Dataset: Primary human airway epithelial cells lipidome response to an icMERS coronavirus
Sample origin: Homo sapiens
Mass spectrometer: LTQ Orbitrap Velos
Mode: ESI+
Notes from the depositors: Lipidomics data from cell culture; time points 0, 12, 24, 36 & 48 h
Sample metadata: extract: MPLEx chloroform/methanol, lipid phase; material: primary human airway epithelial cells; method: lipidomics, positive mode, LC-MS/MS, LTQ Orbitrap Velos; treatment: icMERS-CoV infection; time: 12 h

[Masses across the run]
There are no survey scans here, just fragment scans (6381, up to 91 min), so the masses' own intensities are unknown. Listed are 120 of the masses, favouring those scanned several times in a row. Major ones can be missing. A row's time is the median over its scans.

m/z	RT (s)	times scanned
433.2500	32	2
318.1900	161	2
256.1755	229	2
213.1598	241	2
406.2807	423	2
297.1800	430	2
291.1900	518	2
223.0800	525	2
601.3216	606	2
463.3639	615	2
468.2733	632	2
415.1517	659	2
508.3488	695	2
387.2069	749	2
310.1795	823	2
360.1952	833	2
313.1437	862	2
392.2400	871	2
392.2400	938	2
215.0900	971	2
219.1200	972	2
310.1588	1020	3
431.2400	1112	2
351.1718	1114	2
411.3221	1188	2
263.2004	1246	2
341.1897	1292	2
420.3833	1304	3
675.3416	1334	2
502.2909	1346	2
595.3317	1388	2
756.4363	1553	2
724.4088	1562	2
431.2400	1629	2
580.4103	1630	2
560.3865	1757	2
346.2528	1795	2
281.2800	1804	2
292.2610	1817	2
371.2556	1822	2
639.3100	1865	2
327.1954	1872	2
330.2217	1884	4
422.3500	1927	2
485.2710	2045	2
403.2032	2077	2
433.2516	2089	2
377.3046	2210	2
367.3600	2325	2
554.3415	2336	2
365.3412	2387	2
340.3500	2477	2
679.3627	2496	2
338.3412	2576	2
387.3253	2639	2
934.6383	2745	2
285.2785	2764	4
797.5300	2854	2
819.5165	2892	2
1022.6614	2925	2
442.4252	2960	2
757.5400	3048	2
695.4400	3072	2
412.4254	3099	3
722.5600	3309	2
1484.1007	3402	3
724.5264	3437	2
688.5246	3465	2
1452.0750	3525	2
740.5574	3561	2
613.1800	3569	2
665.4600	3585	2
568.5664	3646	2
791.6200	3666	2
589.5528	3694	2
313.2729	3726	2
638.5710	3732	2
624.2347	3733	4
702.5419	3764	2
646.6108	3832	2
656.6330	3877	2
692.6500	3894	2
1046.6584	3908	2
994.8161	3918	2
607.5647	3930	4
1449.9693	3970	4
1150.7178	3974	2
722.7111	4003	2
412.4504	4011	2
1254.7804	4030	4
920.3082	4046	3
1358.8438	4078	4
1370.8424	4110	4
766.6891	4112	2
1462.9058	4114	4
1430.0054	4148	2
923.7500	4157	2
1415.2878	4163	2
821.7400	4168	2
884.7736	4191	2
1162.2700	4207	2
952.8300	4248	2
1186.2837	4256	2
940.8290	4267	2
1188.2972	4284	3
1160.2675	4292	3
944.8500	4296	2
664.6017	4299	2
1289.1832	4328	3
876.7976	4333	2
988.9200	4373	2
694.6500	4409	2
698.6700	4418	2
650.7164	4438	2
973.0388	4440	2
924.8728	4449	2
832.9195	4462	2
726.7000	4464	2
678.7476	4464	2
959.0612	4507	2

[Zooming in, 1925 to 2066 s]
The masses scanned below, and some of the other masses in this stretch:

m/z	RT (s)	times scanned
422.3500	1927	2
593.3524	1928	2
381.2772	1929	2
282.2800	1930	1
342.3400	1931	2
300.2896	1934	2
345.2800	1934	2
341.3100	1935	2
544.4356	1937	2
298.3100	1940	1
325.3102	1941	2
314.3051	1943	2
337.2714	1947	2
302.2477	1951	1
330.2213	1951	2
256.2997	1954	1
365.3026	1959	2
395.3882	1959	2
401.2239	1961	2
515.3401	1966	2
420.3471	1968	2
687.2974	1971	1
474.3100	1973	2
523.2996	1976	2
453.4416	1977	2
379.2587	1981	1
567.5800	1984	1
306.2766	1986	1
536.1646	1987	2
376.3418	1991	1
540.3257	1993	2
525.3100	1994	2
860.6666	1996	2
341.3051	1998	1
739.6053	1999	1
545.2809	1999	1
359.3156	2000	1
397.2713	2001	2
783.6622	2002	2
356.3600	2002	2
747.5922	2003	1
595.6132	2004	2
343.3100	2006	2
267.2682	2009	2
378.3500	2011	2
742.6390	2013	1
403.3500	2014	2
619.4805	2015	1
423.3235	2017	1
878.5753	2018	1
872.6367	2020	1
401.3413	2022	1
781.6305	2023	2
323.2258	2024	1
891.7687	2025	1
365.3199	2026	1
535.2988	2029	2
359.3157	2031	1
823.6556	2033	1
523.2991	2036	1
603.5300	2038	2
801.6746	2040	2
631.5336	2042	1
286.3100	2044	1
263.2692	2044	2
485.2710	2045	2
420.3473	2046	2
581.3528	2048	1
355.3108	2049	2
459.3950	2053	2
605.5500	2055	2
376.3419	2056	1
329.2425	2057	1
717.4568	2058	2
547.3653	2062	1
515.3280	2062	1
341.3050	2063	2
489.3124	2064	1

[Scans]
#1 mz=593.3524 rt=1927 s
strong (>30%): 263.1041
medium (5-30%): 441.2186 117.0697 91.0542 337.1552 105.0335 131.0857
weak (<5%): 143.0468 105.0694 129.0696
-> Fragments with one fitting formula: 131.0857 C10H11+, 117.0697 C9H9+, 91.0542 C7H7+. No confident formula. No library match.

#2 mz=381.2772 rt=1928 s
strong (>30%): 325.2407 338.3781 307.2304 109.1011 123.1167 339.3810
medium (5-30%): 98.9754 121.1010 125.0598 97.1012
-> Fragments with one fitting formula: 123.1167 C9H15+, 121.1010 C9H13+, 109.1011 C8H13+, 97.1012 C7H13+. No confident formula. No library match.

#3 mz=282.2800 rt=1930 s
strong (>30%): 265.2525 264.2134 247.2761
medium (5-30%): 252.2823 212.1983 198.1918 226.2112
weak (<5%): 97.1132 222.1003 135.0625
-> Ion formula probably C18H36NO+. Another ion of the same compound would help confirm this.
Assigned peaks:
- 265.2525 C18H33O+

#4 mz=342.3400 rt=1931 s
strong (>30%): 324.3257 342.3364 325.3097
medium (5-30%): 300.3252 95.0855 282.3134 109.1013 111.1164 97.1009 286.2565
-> Fragments with one fitting formula: 111.1164 C8H15+, 109.1013 C8H13+, 97.1009 C7H13+, 95.0855 C7H11+. No confident formula. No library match.

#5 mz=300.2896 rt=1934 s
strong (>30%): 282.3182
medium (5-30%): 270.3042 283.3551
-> Ion formula C18H38NO2+; adduct and structure open. Some main peaks are unassigned, so the spectrum may be mixed.

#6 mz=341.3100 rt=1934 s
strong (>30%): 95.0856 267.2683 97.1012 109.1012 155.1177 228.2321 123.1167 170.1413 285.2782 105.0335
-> Fragments with one fitting formula: 123.1167 C9H15+, 109.1012 C8H13+, 97.1012 C7H13+, 95.0856 C7H11+. No confident formula. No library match.

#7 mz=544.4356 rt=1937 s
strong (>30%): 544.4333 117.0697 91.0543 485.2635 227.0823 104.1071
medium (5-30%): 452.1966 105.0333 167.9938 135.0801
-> Ion formula C34H58NO4+; adduct and structure open.

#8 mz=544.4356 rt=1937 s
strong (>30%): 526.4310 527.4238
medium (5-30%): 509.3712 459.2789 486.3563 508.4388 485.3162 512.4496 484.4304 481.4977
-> Ion formula probably C34H58NO4+.

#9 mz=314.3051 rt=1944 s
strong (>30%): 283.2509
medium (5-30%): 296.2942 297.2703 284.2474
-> Ion formula C19H40NO2+; adduct and structure open.

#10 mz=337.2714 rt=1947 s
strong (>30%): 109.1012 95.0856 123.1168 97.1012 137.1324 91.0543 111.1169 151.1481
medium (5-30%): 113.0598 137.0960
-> Tentatively the lipid MG 18:2 (C21H38O4, [M+H-H2O]+).
Assigned peaks:
- 91.0543 C7H7+
- 95.0856 C7H11+
- 97.1012 C7H13+
- 109.1012 C8H13+
- 111.1169 C8H15+
- 113.0598 C6H9O2+
- 123.1168 C9H15+
- 137.0960 C9H13O+
- 137.1324 C10H17+
- 151.1481 C11H19+

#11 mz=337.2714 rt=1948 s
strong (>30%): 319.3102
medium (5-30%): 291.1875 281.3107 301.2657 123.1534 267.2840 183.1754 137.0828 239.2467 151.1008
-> Ion formula C21H37O3+; adduct and structure open. A better scan would help confirm this. Some main peaks are unassigned, so the spectrum may be mixed.

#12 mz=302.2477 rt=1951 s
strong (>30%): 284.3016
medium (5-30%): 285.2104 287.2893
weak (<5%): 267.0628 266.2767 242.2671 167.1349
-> Ion formula probably C20H32NO+.

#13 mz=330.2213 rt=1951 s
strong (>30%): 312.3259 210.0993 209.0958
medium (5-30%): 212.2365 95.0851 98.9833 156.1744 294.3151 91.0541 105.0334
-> Fragments with one fitting formula: 156.1744 C10H22N+, 95.0851 C7H11+, 91.0541 C7H7+. No confident formula. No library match.

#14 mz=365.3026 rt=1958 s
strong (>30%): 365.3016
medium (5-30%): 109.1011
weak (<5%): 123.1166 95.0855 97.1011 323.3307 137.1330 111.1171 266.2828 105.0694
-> Fragments with one fitting formula: 137.1330 C10H17+, 123.1166 C9H15+, 111.1171 C8H15+, 109.1011 C8H13+, 105.0694 C8H9+, 97.1011 C7H13+, 95.0855 C7H11+. Ranked ion formulas (unconfirmed): C23H41O3+, score 0.39. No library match.

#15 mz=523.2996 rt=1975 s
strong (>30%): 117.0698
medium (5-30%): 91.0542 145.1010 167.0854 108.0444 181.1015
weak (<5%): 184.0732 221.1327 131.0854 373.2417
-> Fragments with one fitting formula: 145.1010 C11H13+, 117.0698 C9H9+, 91.0542 C7H7+. Commonly read as 91.0542 (benzyl or tropylium), though other structures fit. Ranked ion formulas (unconfirmed): C27H43N2O8+, score 0.31. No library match.

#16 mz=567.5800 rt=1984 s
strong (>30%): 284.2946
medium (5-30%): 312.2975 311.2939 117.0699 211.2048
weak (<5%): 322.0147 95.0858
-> Ion formula C36H75N2O2+; adduct and structure open.
Assigned peaks:
- 117.0699 C9H9+
- 211.2048 C14H27O+
- 284.2946 C18H38NO+
- 311.2939 C20H39O2+

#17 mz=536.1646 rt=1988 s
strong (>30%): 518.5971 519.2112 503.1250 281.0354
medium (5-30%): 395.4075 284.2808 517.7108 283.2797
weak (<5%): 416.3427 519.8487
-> Likely siloxane background ion. A better scan would help confirm this.

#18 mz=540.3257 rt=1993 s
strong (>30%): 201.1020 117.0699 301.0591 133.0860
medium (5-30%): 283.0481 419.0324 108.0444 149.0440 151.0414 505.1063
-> Fragments with one fitting formula: 117.0699 C9H9+. No confident formula. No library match.

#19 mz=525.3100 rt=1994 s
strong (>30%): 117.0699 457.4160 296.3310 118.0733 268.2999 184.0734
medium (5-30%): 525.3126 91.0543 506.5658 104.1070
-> Fragments with one fitting formula: 117.0699 C9H9+, 104.1070 C5H14NO+, 91.0543 C7H7+. Commonly read as 91.0543 (benzyl or tropylium), though other structures fit. No confident formula. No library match.

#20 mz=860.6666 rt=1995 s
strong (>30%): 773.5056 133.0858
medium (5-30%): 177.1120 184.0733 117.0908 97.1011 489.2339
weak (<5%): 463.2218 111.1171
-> Ion C44H94NO14+, likely [M+NH4]+ of C44H90O14; structure open. Some main peaks are unassigned, so the spectrum may be mixed.

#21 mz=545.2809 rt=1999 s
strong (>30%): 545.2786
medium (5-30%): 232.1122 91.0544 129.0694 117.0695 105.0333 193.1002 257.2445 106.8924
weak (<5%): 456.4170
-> Fragments with one fitting formula: 129.0694 C10H9+, 117.0695 C9H9+, 91.0544 C7H7+. Commonly read as 91.0544 (benzyl or tropylium), though other structures fit. No confident formula. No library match.

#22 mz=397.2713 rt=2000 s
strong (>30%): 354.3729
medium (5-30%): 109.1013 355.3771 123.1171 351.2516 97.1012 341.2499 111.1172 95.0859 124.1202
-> Fragments with one fitting formula: 123.1171 C9H15+, 111.1172 C8H15+, 109.1013 C8H13+, 97.1012 C7H13+, 95.0859 C7H11+. No confident formula. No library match.

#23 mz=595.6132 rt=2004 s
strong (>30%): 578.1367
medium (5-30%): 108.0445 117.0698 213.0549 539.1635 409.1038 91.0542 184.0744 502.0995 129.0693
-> Ion formula probably C38H79N2O2+. A better scan would help confirm this. Some main peaks are unassigned, so the spectrum may be mixed.

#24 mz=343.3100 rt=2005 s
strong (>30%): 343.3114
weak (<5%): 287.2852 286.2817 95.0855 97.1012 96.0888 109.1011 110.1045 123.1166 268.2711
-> Fragments with one fitting formula: 123.1166 C9H15+, 109.1011 C8H13+, 97.1012 C7H13+, 95.0855 C7H11+. No confident formula. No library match.

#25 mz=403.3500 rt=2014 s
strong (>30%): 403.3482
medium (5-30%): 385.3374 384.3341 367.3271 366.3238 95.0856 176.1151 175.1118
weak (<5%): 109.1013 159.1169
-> Fragments with one fitting formula: 159.1169 C12H15+, 109.1013 C8H13+, 95.0856 C7H11+. No confident formula. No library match.

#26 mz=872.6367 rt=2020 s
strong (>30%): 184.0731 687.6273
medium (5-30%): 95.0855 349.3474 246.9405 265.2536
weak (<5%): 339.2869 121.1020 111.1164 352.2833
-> phosphatidylserine; PS 42:2; C48H90NO10P; [M+H]+. Sum composition; the individual chains are not resolved.
Assigned peaks:
- 95.0855 C7H11+
- 121.1020 C9H13+
- 265.2536 C18H33O+
- 349.3474 C24H45O+
- 687.6273 C45H83O4+

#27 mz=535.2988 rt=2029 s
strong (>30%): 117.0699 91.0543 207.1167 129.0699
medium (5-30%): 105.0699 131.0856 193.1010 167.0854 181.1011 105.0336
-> Fragments with one fitting formula: 131.0856 C10H11+, 129.0699 C10H9+, 117.0699 C9H9+, 105.0699 C8H9+, 91.0543 C7H7+. Commonly read as 91.0543 (benzyl or tropylium), though other structures fit. Ranked ion formulas (unconfirmed): C40H39O+, score 0.16. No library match.

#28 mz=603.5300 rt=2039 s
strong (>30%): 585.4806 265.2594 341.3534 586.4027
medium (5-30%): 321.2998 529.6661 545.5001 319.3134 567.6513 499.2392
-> Ion formula C39H71O4+; adduct and structure open. A better scan would help confirm this.

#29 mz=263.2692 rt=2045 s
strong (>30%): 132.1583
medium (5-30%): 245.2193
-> Ion formula probably C14H35N2O2+. A better scan would help confirm this. Some main peaks are unassigned, so the spectrum may be mixed.

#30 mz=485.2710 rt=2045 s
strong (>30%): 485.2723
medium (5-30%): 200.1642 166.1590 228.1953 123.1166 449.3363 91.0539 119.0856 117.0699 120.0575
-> Fragments with one fitting formula: 166.1590 C11H20N+, 123.1166 C9H15+, 119.0856 C9H11+, 117.0699 C9H9+, 91.0539 C7H7+. Commonly read as 91.0539 (benzyl or tropylium), though other structures fit. No confident formula. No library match.

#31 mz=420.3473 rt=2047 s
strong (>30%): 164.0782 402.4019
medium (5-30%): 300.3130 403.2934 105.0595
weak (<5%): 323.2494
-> Ion formula C26H46NO3+; adduct and structure open. A better scan would help confirm this. Some main peaks are unassigned, so the spectrum may be mixed.

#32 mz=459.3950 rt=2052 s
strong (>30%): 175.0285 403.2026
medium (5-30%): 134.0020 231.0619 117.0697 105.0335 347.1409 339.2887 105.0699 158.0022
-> Fragments with one fitting formula: 117.0697 C9H9+, 105.0699 C8H9+. No confident formula. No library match.

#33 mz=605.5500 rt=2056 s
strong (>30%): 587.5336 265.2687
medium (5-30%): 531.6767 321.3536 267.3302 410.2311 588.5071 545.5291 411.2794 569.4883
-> Ion formula probably C39H73O4+.

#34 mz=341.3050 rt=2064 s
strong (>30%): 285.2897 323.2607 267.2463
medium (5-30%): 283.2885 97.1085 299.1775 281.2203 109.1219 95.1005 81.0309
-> Ion formula C21H41O3+; adduct and structure open. A better scan would help confirm this. Some main peaks are unassigned, so the spectrum may be mixed.

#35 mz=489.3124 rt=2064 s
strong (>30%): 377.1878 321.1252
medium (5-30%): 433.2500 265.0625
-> Ion C29H46O4P+, likely [M+H]+ of C29H45O4P; structure open.
Assigned peaks:
- 265.0625 C13H14O4P+
- 321.1252 C17H22O4P+
- 377.1878 C21H30O4P+
- 433.2500 C25H38O4P+

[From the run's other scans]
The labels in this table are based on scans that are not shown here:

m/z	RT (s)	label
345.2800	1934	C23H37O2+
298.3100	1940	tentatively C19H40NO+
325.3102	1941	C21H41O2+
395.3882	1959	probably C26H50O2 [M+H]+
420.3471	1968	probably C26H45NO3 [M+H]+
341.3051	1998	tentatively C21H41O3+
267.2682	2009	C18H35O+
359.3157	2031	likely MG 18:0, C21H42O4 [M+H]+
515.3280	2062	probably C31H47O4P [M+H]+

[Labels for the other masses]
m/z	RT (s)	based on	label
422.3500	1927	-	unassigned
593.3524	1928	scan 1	unassigned
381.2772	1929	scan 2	unassigned
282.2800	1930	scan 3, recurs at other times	tentatively C18H36NO+ (perhaps background, or a peak's tail)
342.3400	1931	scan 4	unassigned
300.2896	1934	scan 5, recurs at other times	probably C18H38NO2+ (the spectrum may be mixed) (perhaps background, or a peak's tail)
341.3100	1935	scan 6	unassigned
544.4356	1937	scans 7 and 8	probably C34H58NO4+
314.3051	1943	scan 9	probably C19H40NO2+
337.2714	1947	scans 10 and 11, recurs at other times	tentatively MG 18:2, C21H38O4 [M+H-H2O]+ (perhaps background, or a peak's tail)
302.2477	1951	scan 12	tentatively C20H32NO+
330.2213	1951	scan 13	unassigned
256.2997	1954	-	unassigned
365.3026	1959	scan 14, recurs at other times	unassigned (perhaps background, or a peak's tail)
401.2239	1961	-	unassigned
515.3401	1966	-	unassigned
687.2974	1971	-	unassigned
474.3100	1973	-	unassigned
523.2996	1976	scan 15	unassigned
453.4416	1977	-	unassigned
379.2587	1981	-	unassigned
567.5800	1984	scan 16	C36H75N2O2+
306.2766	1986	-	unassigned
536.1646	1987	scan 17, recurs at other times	probably a siloxane background ion (perhaps background, or a peak's tail)
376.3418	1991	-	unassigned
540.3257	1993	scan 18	unassigned
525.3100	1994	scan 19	unassigned
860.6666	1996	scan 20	probably C44H90O14 [M+NH4]+ (the spectrum may be mixed)
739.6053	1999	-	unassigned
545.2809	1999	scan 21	unassigned
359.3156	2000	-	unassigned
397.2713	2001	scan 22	unassigned
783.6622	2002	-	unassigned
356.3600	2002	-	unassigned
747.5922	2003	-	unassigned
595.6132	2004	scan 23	tentatively C38H79N2O2+ (the spectrum may be mixed)
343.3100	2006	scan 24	unassigned
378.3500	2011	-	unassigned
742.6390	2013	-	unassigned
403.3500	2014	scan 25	unassigned
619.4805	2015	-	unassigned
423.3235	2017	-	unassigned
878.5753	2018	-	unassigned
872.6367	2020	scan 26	PS 42:2, C48H90NO10P [M+H]+
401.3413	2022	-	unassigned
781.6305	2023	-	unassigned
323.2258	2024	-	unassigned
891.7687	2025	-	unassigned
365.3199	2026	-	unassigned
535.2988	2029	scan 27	unassigned
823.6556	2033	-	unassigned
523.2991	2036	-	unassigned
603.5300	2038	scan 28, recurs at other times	probably C39H71O4+ (perhaps background, or a peak's tail)
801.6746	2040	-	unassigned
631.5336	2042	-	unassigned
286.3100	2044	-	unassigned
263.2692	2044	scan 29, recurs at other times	tentatively C14H35N2O2+ (the spectrum may be mixed) (perhaps background, or a peak's tail)
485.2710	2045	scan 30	unassigned
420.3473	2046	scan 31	probably C26H46NO3+ (the spectrum may be mixed)
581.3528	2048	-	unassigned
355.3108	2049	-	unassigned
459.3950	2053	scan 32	unassigned
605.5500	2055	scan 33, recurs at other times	tentatively C39H73O4+ (perhaps background, or a peak's tail)
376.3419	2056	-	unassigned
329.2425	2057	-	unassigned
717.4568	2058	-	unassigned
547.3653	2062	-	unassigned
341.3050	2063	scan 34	probably C21H41O3+ (the spectrum may be mixed)
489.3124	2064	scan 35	probably C29H45O4P [M+H]+